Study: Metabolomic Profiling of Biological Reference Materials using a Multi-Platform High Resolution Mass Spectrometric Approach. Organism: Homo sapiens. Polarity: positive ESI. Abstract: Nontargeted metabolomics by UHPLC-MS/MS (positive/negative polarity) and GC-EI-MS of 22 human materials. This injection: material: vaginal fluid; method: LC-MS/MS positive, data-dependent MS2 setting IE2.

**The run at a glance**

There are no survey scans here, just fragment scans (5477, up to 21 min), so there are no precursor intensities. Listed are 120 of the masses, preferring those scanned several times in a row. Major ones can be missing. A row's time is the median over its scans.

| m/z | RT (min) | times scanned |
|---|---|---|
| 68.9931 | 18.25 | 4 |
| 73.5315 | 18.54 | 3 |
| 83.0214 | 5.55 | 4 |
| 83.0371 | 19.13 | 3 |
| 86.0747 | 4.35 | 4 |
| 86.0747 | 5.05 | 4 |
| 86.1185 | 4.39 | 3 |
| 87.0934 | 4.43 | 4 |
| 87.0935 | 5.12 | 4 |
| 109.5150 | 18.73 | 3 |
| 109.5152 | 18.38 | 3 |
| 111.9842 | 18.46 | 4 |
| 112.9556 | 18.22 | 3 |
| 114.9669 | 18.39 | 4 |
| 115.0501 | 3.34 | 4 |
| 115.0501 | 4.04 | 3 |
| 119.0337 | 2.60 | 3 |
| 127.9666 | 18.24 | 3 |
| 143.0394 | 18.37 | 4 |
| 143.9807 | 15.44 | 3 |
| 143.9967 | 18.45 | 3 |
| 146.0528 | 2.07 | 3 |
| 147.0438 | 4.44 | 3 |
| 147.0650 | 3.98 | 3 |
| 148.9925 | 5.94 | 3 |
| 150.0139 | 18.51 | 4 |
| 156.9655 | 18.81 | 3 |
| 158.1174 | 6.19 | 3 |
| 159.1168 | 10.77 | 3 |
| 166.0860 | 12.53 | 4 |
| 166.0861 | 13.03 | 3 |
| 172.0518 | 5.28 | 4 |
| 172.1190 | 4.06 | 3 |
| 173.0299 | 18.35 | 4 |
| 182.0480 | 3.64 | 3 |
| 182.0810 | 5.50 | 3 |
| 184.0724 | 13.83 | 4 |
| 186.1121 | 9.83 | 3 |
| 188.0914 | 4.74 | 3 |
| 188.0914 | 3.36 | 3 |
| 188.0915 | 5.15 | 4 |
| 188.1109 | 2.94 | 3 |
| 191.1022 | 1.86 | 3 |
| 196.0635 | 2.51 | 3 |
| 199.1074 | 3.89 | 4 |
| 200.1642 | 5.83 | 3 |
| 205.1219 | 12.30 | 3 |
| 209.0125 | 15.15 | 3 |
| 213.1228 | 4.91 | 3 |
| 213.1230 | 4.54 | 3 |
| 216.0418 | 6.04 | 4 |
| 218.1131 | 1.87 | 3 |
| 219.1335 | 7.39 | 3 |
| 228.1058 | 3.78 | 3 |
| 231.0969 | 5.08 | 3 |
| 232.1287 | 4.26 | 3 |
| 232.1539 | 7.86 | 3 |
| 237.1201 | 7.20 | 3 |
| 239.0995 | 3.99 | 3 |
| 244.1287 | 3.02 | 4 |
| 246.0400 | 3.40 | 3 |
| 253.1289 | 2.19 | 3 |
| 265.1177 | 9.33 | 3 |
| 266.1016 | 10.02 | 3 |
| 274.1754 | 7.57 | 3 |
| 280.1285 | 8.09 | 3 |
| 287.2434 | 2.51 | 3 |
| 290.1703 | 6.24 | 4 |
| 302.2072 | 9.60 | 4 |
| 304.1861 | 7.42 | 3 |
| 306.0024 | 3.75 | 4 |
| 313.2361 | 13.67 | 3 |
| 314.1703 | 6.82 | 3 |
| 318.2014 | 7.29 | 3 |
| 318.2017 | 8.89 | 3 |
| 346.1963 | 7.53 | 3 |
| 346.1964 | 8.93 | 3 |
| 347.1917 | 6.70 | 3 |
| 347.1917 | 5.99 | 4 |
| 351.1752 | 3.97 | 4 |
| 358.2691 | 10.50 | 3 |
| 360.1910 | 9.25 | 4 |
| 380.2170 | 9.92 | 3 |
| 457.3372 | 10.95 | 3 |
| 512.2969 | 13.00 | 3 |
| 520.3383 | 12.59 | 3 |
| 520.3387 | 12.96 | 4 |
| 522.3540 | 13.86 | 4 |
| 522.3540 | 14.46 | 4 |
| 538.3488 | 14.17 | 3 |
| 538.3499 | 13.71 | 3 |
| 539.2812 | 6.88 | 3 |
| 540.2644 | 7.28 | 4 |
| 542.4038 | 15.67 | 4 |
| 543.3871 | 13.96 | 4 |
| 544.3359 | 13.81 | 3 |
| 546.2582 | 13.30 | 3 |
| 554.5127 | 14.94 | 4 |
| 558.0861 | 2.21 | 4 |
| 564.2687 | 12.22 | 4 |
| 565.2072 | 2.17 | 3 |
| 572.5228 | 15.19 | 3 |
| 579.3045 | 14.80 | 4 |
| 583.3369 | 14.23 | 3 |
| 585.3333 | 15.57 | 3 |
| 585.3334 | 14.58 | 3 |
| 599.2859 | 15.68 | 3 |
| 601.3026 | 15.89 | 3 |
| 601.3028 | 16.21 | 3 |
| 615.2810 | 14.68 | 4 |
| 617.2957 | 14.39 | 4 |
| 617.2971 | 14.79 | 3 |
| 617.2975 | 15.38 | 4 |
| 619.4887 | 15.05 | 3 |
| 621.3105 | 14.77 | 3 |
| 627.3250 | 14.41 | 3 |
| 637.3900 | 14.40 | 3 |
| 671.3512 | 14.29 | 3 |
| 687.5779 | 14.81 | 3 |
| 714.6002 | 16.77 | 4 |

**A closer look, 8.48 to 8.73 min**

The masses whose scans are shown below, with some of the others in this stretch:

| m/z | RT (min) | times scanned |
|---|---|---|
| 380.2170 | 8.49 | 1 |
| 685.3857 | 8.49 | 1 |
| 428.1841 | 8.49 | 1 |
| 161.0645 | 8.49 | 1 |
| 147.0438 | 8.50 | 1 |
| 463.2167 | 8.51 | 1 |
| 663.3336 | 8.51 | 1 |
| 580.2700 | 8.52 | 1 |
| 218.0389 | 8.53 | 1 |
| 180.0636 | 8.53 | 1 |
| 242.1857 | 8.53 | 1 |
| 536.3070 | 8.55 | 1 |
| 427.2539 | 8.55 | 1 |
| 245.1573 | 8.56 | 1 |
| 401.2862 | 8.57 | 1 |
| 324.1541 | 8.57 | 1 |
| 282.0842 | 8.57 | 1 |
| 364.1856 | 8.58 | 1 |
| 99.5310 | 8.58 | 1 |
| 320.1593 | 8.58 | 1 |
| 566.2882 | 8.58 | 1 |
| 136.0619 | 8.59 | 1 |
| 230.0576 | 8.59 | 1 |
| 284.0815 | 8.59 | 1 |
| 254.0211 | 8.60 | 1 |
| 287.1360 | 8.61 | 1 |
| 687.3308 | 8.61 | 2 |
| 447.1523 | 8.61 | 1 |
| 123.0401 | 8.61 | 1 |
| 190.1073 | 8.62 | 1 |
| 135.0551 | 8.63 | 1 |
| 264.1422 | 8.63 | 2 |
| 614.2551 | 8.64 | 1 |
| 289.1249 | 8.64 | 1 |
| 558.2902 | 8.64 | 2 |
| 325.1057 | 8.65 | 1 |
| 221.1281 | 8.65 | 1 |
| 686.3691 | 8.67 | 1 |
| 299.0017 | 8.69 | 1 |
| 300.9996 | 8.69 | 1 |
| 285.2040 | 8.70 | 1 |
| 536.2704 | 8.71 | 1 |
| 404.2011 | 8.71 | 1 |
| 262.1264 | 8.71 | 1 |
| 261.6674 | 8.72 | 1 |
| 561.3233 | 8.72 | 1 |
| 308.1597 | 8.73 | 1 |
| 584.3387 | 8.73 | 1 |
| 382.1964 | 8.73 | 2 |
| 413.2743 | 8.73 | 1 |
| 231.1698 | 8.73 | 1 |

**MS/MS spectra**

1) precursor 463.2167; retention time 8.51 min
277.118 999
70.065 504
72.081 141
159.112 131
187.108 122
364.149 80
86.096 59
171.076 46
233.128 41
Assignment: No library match. No confident formula. By mass alone: 159.112 C7H15N2O2+, 86.096 C5H12N+, 72.081 C4H10N+, 70.065 C4H8N+. Commonly read as 70.065 (proline immonium), though other structures fit.

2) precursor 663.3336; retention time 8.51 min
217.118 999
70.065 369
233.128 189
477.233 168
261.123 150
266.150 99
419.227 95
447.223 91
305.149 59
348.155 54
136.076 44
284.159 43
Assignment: Likely formula C31H46N6O10 ([M+H]+, ion C31H47N6O10+). (p = 1.00).
Ranked candidates for C31H46N6O10 [M+H]+: 16% CC(C)C(N)C(=O)NC(CO)C(=O)N1CCCC1C(=O)NC(Cc1ccc(O)cc1)C(=O)N1CCCC1C(=O)NC(C(=O)O)C(C)O (in silico); 84% something else
Peak formulas, by exact mass: 477.233 = C23H33N4O7+ loss of C8H14N2O3; 348.155 = C17H22N3O5+; 305.149 = C16H21N2O4+; 284.159 = C13H22N3O4+; 266.150 = C13H20N3O3+; 261.123 = C14H17N2O3+; 233.128 = C13H17N2O2+; 217.118 = C9H17N2O4+; 136.076 = C8H10NO+; 70.065 = C4H8N+

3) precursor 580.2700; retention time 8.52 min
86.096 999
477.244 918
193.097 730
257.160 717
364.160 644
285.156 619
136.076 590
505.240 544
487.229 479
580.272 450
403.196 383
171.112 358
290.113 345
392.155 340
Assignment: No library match. No confident formula. Precursor loses C2H5NO2 to 505.240. By mass alone: 171.112 C8H15N2O2+, 136.076 C8H10NO+, 86.096 C5H12N+. Commonly read as 136.076 (tyrosine immonium), 86.096 (leucine or isoleucine immonium), though other structures fit.

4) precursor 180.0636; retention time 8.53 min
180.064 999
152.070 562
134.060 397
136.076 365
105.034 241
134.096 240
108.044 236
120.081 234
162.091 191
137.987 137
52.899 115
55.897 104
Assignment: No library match. No confident formula. By mass alone: 152.070 C8H10NO2+, 120.081 C8H10N+, 108.044 C6H6NO+. Commonly read as 120.081 (phenylalanine immonium), though other structures fit.

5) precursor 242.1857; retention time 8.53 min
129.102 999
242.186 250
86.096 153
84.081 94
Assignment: The ion is C12H24N3O2+. (p = 0.98).
Ranked candidates: 9% isoleucyl-lysine, CCC(C)C(N)C(=O)NC(CCCCN)C(=O)O as [M+H-H2O]+; 8% 3-(4-aminobutyl)-6-(2-methylpropyl)piperazine-2,5-dione, CC(C)CC1NC(=O)C(CCCCN)NC1=O as [M+H]+; 83% something else
Peak formulas, by exact mass: 242.186 = C12H24N3O2+ (precursor); 129.102 = C6H13N2O+ loss of C6H11NO; 86.096 = C5H12N+ loss of C7H12N2O2; 84.081 = C5H10N+ loss of C7H14N2O2

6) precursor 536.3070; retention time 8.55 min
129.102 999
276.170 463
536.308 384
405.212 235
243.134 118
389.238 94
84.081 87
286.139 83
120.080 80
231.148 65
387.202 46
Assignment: Likely formula C26H41N5O7 ([M+H]+, ion C26H42N5O7+). (p = 0.99).
Ranked candidates for C26H41N5O7 [M+H]+: 7% CC(C)CC(NC(=O)C(CCC(=O)O)NC(=O)C(CCCCN)NC(=O)C(N)Cc1ccccc1)C(=O)O (in silico); 3% CCC(C)C(NC(=O)C(CCC(=O)O)NC(=O)C(CCCCN)NC(=O)C(N)Cc1ccccc1)C(=O)O (in silico); 90% something else
Peak formulas, by exact mass: 536.308 = C26H42N5O7+ (precursor); 405.212 = C20H29N4O5+ loss of C6H13NO2; 389.238 = C17H33N4O6+ loss of C9H9NO; 387.202 = C20H27N4O4+ loss of C6H15NO3; 286.139 = C12H20N3O5+; 276.170 = C15H22N3O2+; 243.134 = C11H19N2O4+; 231.148 = C14H19N2O+; 129.102 = C6H13N2O+; 120.080 = C8H10N+; 84.081 = C5H10N+

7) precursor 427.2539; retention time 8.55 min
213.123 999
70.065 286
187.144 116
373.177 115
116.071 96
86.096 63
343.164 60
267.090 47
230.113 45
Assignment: Likely formula C20H34N4O6 ([M+H]+, ion C20H35N4O6+). (p = 0.97).
Ranked candidates for C20H34N4O6 [M+H]+: 7% CCC(C)C(N)C(=O)NC(C(=O)N1CCCC1C(=O)N1CCCC1C(=O)O)C(C)O (in silico); 6% CC(C)CC(N)C(=O)NC(C(=O)N1CCCC1C(=O)N1CCCC1C(=O)O)C(C)O (in silico); 87% something else
Peak formulas, by exact mass: 230.113 = C9H16N3O4+ loss of C11H19NO2; 213.123 = C10H17N2O3+; 187.144 = C9H19N2O2+; 116.071 = C5H10NO2+; 86.096 = C5H12N+; 70.065 = C4H8N+

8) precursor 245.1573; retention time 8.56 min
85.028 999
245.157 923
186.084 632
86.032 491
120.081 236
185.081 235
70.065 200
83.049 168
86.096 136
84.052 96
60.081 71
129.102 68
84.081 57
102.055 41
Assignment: The ion is C12H22NO4+. What was isolated is the M+1 isotope of that ion. (p = 0.92)

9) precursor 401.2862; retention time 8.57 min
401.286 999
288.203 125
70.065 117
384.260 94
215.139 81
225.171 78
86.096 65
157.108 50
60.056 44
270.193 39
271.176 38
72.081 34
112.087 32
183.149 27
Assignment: Likely isoleucylleucylarginine, CCC(C)C(N)C(=O)NC(CC(C)C)C(=O)NC(CCCN=C(N)N)C(=O)O or a close isomer (C18H36N6O4, [M+H]+). (p = 0.87).
Peak formulas, by exact mass: 401.286 = C18H37N6O4+ (precursor); 384.260 = C18H34N5O4+ loss of NH3; 288.203 = C12H26N5O3+ loss of C6H11NO; 271.176 = C12H23N4O3+ loss of C6H14N2O; 270.193 = C12H24N5O2+ loss of C6H13NO2; 225.171 = C11H21N4O+ loss of C7H16N2O3; 215.139 = C10H19N2O3+ loss of C8H18N4O; 183.149 = C10H19N2O+; 157.108 = C6H13N4O+; 112.087 = C5H10N3+; 86.096 = C5H12N+; 72.081 = C4H10N+; 70.065 = C4H8N+

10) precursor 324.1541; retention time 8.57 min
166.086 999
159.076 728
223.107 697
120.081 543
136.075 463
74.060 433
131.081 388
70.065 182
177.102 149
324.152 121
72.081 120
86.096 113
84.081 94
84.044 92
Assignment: Likely Thr-Gly-Phe, CC(O)C(N)C(=O)NCC(=O)NC(Cc1ccccc1)C(=O)O or a close isomer (C15H21N3O5, [M+H]+). (p = 0.74).
Peak formulas, by exact mass: 324.152 = C15H22N3O5+ (precursor); 223.107 = C11H15N2O3+ loss of C4H7NO2; 177.102 = C10H13N2O+ loss of C5H9NO4; 166.086 = C9H12NO2+ loss of C6H10N2O3; 159.076 = C6H11N2O3+ loss of C9H11NO2; 136.075 = C8H10NO+ loss of C7H12N2O4; 131.081 = C5H11N2O2+ loss of C10H11NO3; 120.081 = C8H10N+; 86.096 = C5H12N+; 84.081 = C5H10N+; 84.044 = C4H6NO+; 74.060 = C3H8NO+; 72.081 = C4H10N+; 70.065 = C4H8N+

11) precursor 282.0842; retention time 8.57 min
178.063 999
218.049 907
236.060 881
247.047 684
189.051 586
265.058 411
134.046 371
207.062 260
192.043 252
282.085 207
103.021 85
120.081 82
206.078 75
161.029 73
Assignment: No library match. No confident formula. Precursor loses NH3 to 265.058, H2O + NH3 to 247.047. By mass alone: 134.046 C5H4N5+, 120.081 C8H10N+.

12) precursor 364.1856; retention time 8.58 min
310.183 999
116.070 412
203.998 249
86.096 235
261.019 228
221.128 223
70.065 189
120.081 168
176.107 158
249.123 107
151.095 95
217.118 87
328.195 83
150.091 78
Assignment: The ion is C18H26N3O5+. A better scan would help confirm this. (p = 0.90).
Peak formulas, by exact mass: 249.123 = C13H17N2O3+ loss of C5H9NO2; 221.128 = C12H17N2O2+ loss of C6H9NO3; 217.118 = C9H17N2O4+ loss of C9H9NO; 176.107 = C11H14NO+ loss of C7H12N2O4; 150.091 = C9H12NO+; 120.081 = C8H10N+; 116.070 = C5H10NO2+; 86.096 = C5H12N+; 70.065 = C4H8N+

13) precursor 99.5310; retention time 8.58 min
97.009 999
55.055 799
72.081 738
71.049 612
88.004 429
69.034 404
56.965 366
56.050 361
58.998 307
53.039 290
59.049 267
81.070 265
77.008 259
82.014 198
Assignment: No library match. No confident formula.

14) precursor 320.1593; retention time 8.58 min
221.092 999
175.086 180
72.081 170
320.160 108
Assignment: Likely formula C16H21N3O4 ([M+H]+, ion C16H22N3O4+). (p = 0.80).
Ranked candidates for C16H21N3O4 [M+H]+: 11% CC(C)C(N)C(=O)NC(CC1C(=O)Nc2ccccc21)C(=O)O (in silico); 89% something else
Peak formulas, by exact mass: 320.160 = C16H22N3O4+ (precursor); 221.092 = C11H13N2O3+ loss of C5H9NO; 175.086 = C10H11N2O+ loss of C6H11NO3; 72.081 = C4H10N+

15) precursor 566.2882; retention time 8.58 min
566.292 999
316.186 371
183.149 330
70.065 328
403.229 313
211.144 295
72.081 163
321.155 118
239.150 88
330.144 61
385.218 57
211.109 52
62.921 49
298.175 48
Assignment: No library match. No confident formula. By mass alone: 72.081 C4H10N+, 70.065 C4H8N+. Commonly read as 70.065 (proline immonium), though other structures fit.

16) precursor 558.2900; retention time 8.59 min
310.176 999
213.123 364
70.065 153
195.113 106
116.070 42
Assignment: Likely formula C26H41N5O7 ([M+Na]+, ion C26H41N5NaO7+). Another ion of the same compound would help confirm this. (p = 0.85).
Peak formulas, by exact mass: 310.176 = C15H24N3O4+; 213.123 = C10H17N2O3+; 195.113 = C10H15N2O2+; 116.070 = C5H10NO2+; 70.065 = C4H8N+

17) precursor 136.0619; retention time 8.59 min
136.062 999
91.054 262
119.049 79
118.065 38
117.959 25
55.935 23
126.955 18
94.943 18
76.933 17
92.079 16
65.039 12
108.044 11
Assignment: The ion is C5H6N5+.

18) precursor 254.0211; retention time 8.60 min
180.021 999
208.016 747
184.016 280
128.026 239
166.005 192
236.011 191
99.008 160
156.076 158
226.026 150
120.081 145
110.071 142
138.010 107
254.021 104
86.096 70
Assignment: The ion is C11H9ClNO4+. (p = 0.97).
Peak formulas, by exact mass: 254.021 = C11H9ClNO4+ (precursor); 236.011 = C11H7ClNO3+ loss of H2O; 226.026 = C10H9ClNO3+ loss of CO; 208.016 = C10H7ClNO2+ loss of CH2O2; 184.016 = C8H7ClNO2+ loss of C3H2O2; 180.021 = C9H7ClNO+ loss of C2H2O3; 166.005 = C8H5ClNO+ loss of C3H4O3; 138.010 = C7H5ClN+ loss of C4H4O4; 99.008 = C4H3O3+ loss of C7H6ClNO

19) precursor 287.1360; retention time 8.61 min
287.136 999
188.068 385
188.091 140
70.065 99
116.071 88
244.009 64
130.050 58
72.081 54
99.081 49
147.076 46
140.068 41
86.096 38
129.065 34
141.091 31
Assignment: Likely formula C14H20N2O3 ([M+Na]+, ion C14H20N2NaO3+). (p = 0.98). Likely class: Carboxylic acids and derivatives.
Ranked candidates for C14H20N2O3 [M+Na]+: 7% Valylphenylalanine, CC(C)C(N)C(=O)NC(Cc1ccccc1)C(=O)O; 6% Phenylalanylvaline, CC(C)C(NC(=O)C(N)Cc1ccccc1)C(=O)O; 87% something else
Peak formulas, by exact mass: 287.136 = C14H20N2NaO3+ (precursor); 188.091 = C9H13N2NaO+•; 188.068 = C9H11NNaO2+ loss of C5H9NO; 147.076 = C5H11N2O3+ loss of C9H9Na; 141.091 = C8H13O2+ loss of C6H7N2NaO; 140.068 = C5H11NNaO2+ loss of C9H9NO; 130.050 = C5H8NO3+ loss of C9H12NNa; 129.065 = C5H9N2O2+ loss of C9H11NaO; 116.071 = C5H10NO2+ loss of C9H10NNaO; 99.081 = C6H11O+ loss of C8H9N2NaO2; 86.096 = C5H12N+; 72.081 = C4H10N+; 70.065 = C4H8N+

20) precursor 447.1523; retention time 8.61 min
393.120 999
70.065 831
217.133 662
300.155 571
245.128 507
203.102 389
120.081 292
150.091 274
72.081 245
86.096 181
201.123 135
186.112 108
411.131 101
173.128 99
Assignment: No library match. No confident formula. Precursor loses 2 H2O to 411.131, 3 H2O to 393.120. By mass alone: 173.128 C8H17N2O2+, 150.091 C9H12NO+, 120.081 C8H10N+, 86.096 C5H12N+, 72.081 C4H10N+, 70.065 C4H8N+. Commonly read as 120.081 (phenylalanine immonium), 86.096 (leucine or isoleucine immonium), 70.065 (proline immonium), though other structures fit.

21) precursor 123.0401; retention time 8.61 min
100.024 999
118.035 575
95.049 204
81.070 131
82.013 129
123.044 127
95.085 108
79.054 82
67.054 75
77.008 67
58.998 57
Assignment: Probably not a sample metabolite as such: magnesium adduct ion, MgC4H7N2O+. (p = 0.92)

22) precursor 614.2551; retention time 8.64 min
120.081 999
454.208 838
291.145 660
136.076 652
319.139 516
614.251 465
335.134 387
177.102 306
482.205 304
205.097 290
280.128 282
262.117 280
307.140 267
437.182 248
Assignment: Likely formula C28H35N7O9 ([M+H]+, ion C28H36N7O9+). (p = 0.86). Likely class: Polypeptides.
Ranked candidates for C28H35N7O9 [M+H]+: 31% NCC(=O)NC(Cc1ccc(O)cc1)C(=O)NC(CC(N)=O)C(=O)NCC(=O)NC(Cc1ccccc1)C(=O)NCC(=O)O; 8% NC(=O)CC(N)C(=O)NCC(=O)NC(Cc1ccccc1)C(=O)NC(Cc1ccc(O)cc1)C(=O)NC(CC(=O)O)C(N)=O (in silico); 61% something else
Peak formulas, by exact mass: 614.251 = C28H36N7O9+ (precursor); 437.182 = C23H25N4O5+ loss of C5H11N3O4; 307.140 = C14H19N4O4+; 291.145 = C14H19N4O3+; 280.128 = C13H18N3O4+; 262.117 = C13H16N3O3+; 205.097 = C11H13N2O2+; 177.102 = C10H13N2O+; 136.076 = C8H10NO+; 120.081 = C8H10N+

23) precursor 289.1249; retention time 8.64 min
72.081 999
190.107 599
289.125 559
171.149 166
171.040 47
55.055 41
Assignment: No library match. No confident formula. By mass alone: 72.081 C4H10N+.

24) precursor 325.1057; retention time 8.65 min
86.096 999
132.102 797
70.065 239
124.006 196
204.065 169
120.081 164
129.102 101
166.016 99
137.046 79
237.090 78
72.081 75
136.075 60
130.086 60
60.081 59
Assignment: Likely formula C11H20N2O7S ([M+H]+, ion C11H21N2O7S+). (p = 0.98). Likely class: Carboxylic acids and derivatives.
Peak formulas, by exact mass: 237.090 = C8H17N2O4S+ loss of C3H4O3; 166.016 = C4H8NO4S+ loss of C7H13NO3; 136.075 = C8H10NO+; 132.102 = C6H14NO2+ loss of C5H7NO5S; 130.086 = C6H12NO2+ loss of C5H9NO5S; 129.102 = C6H13N2O+ loss of C5H8O6S; 124.006 = C2H6NO3S+; 120.081 = C8H10N+; 86.096 = C5H12N+; 72.081 = C4H10N+; 70.065 = C4H8N+; 60.081 = C3H10N+

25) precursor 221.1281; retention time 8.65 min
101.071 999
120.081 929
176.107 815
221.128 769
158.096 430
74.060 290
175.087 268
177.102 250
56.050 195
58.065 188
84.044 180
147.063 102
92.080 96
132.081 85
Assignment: The ion is C12H17N2O2+. (p = 0.96).
Peak formulas, by exact mass: 221.128 = C12H17N2O2+ (precursor); 177.102 = C10H13N2O+ loss of C2H4O; 176.107 = C11H14NO+ loss of CH3NO; 175.087 = C10H11N2O+ loss of C2H6O; 158.096 = C11H12N+ loss of CH5NO2; 132.081 = C9H10N+ loss of C3H7NO2; 120.081 = C8H10N+ loss of C4H7NO2; 101.071 = C4H9N2O+ loss of C8H8O; 84.044 = C4H6NO+ loss of C8H11NO; 74.060 = C3H8NO+ loss of C9H9NO; 58.065 = C3H8N+ loss of C9H9NO2; 56.050 = C3H6N+ loss of C9H11NO2

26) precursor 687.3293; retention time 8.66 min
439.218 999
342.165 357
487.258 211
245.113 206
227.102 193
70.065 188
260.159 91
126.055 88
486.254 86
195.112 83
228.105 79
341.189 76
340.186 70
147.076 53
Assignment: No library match. No confident formula. By mass alone: 147.076 C5H11N2O3+, 126.055 C6H8NO2+, 70.065 C4H8N+. Commonly read as 70.065 (proline immonium), though other structures fit.

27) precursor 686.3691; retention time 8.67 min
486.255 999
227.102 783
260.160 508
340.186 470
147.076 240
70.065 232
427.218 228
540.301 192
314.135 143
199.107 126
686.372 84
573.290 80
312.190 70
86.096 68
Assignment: Likely formula C30H51N7O11 ([M+H]+, ion C30H52N7O11+). (p = 1.00).
Peak formulas, by exact mass: 686.372 = C30H52N7O11+ (precursor); 573.290 = C29H41N4O8+; 540.301 = C25H42N5O8+ loss of C5H10N2O3; 486.255 = C21H36N5O8+; 340.186 = C16H26N3O5+; 260.160 = C11H22N3O4+; 227.102 = C10H15N2O4+; 199.107 = C9H15N2O3+; 147.076 = C5H11N2O3+; 86.096 = C5H12N+; 70.065 = C4H8N+

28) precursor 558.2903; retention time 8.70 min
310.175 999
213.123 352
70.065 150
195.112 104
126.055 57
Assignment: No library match. No confident formula. By mass alone: 126.055 C6H8NO2+, 70.065 C4H8N+. Commonly read as 70.065 (proline immonium), though other structures fit.

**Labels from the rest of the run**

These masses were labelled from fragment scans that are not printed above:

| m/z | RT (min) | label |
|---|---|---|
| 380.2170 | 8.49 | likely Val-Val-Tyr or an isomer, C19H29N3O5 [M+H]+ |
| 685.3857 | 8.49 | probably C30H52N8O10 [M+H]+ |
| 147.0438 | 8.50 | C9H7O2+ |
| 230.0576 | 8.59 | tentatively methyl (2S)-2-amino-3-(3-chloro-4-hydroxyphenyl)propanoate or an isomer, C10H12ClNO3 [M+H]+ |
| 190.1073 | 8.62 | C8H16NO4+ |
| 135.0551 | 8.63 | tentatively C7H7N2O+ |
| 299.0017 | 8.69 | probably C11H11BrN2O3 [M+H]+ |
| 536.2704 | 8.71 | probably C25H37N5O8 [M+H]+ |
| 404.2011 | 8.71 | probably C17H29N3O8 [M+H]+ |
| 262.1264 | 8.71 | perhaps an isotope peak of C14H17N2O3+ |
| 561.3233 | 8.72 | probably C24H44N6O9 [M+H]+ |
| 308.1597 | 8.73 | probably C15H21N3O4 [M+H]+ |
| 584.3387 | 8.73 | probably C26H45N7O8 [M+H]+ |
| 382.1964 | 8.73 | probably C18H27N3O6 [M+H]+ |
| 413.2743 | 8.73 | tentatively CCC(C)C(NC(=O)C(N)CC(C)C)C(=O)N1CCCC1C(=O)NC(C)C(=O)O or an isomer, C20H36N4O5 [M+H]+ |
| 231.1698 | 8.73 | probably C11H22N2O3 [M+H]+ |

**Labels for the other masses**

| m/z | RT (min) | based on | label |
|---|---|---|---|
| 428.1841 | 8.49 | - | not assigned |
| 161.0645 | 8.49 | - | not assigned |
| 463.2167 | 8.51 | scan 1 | not assigned |
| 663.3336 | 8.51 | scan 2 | probably C31H46N6O10 [M+H]+ |
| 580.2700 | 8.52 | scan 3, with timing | probably [M+2Na-H]+ of the molecule that gives 536.3070 (C26H41N5O7) |
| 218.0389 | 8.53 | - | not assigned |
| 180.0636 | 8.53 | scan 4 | not assigned |
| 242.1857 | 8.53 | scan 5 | C12H24N3O2+ |
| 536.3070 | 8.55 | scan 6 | probably C26H41N5O7 [M+H]+ |
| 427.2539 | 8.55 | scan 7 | probably C20H34N4O6 [M+H]+ |
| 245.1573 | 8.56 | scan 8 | perhaps an isotope peak of C12H22NO4+ |
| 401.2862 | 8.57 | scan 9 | likely isoleucylleucylarginine or an isomer, C18H36N6O4 [M+H]+ |
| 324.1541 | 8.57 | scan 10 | likely Thr-Gly-Phe or an isomer, C15H21N3O5 [M+H]+ |
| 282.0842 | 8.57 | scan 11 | not assigned |
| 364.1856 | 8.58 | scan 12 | probably C18H26N3O5+ |
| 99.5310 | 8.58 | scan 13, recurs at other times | not assigned (perhaps background, or a peak's tail) |
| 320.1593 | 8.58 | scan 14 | probably C16H21N3O4 [M+H]+ |
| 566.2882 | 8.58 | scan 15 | not assigned |
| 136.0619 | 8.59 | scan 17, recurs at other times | probably C5H6N5+ (perhaps background, or a peak's tail) |
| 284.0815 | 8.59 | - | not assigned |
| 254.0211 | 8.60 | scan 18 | C11H9ClNO4+ |
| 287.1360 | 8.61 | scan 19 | probably C14H20N2O3 [M+Na]+ |
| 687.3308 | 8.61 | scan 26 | not assigned |
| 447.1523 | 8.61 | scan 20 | not assigned |
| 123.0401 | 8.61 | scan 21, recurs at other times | probably a magnesium adduct ion (perhaps background, or a peak's tail) |
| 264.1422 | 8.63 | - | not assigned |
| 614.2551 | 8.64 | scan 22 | probably C28H35N7O9 [M+H]+ |
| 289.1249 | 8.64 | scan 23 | not assigned |
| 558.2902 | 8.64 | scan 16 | probably C26H41N5O7 [M+Na]+ |
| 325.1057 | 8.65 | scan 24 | probably C11H20N2O7S [M+H]+ |
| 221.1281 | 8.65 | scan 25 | C12H17N2O2+ |
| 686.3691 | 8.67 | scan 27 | probably C30H51N7O11 [M+H]+ |
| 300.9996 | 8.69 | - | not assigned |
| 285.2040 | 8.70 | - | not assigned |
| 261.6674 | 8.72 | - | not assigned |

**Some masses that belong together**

- At 8.55 min, 2 masses probably come from one molecule, C26H41N5O7: 536.3070 [M+H]+ and 580.2700 [M+2Na-H]+.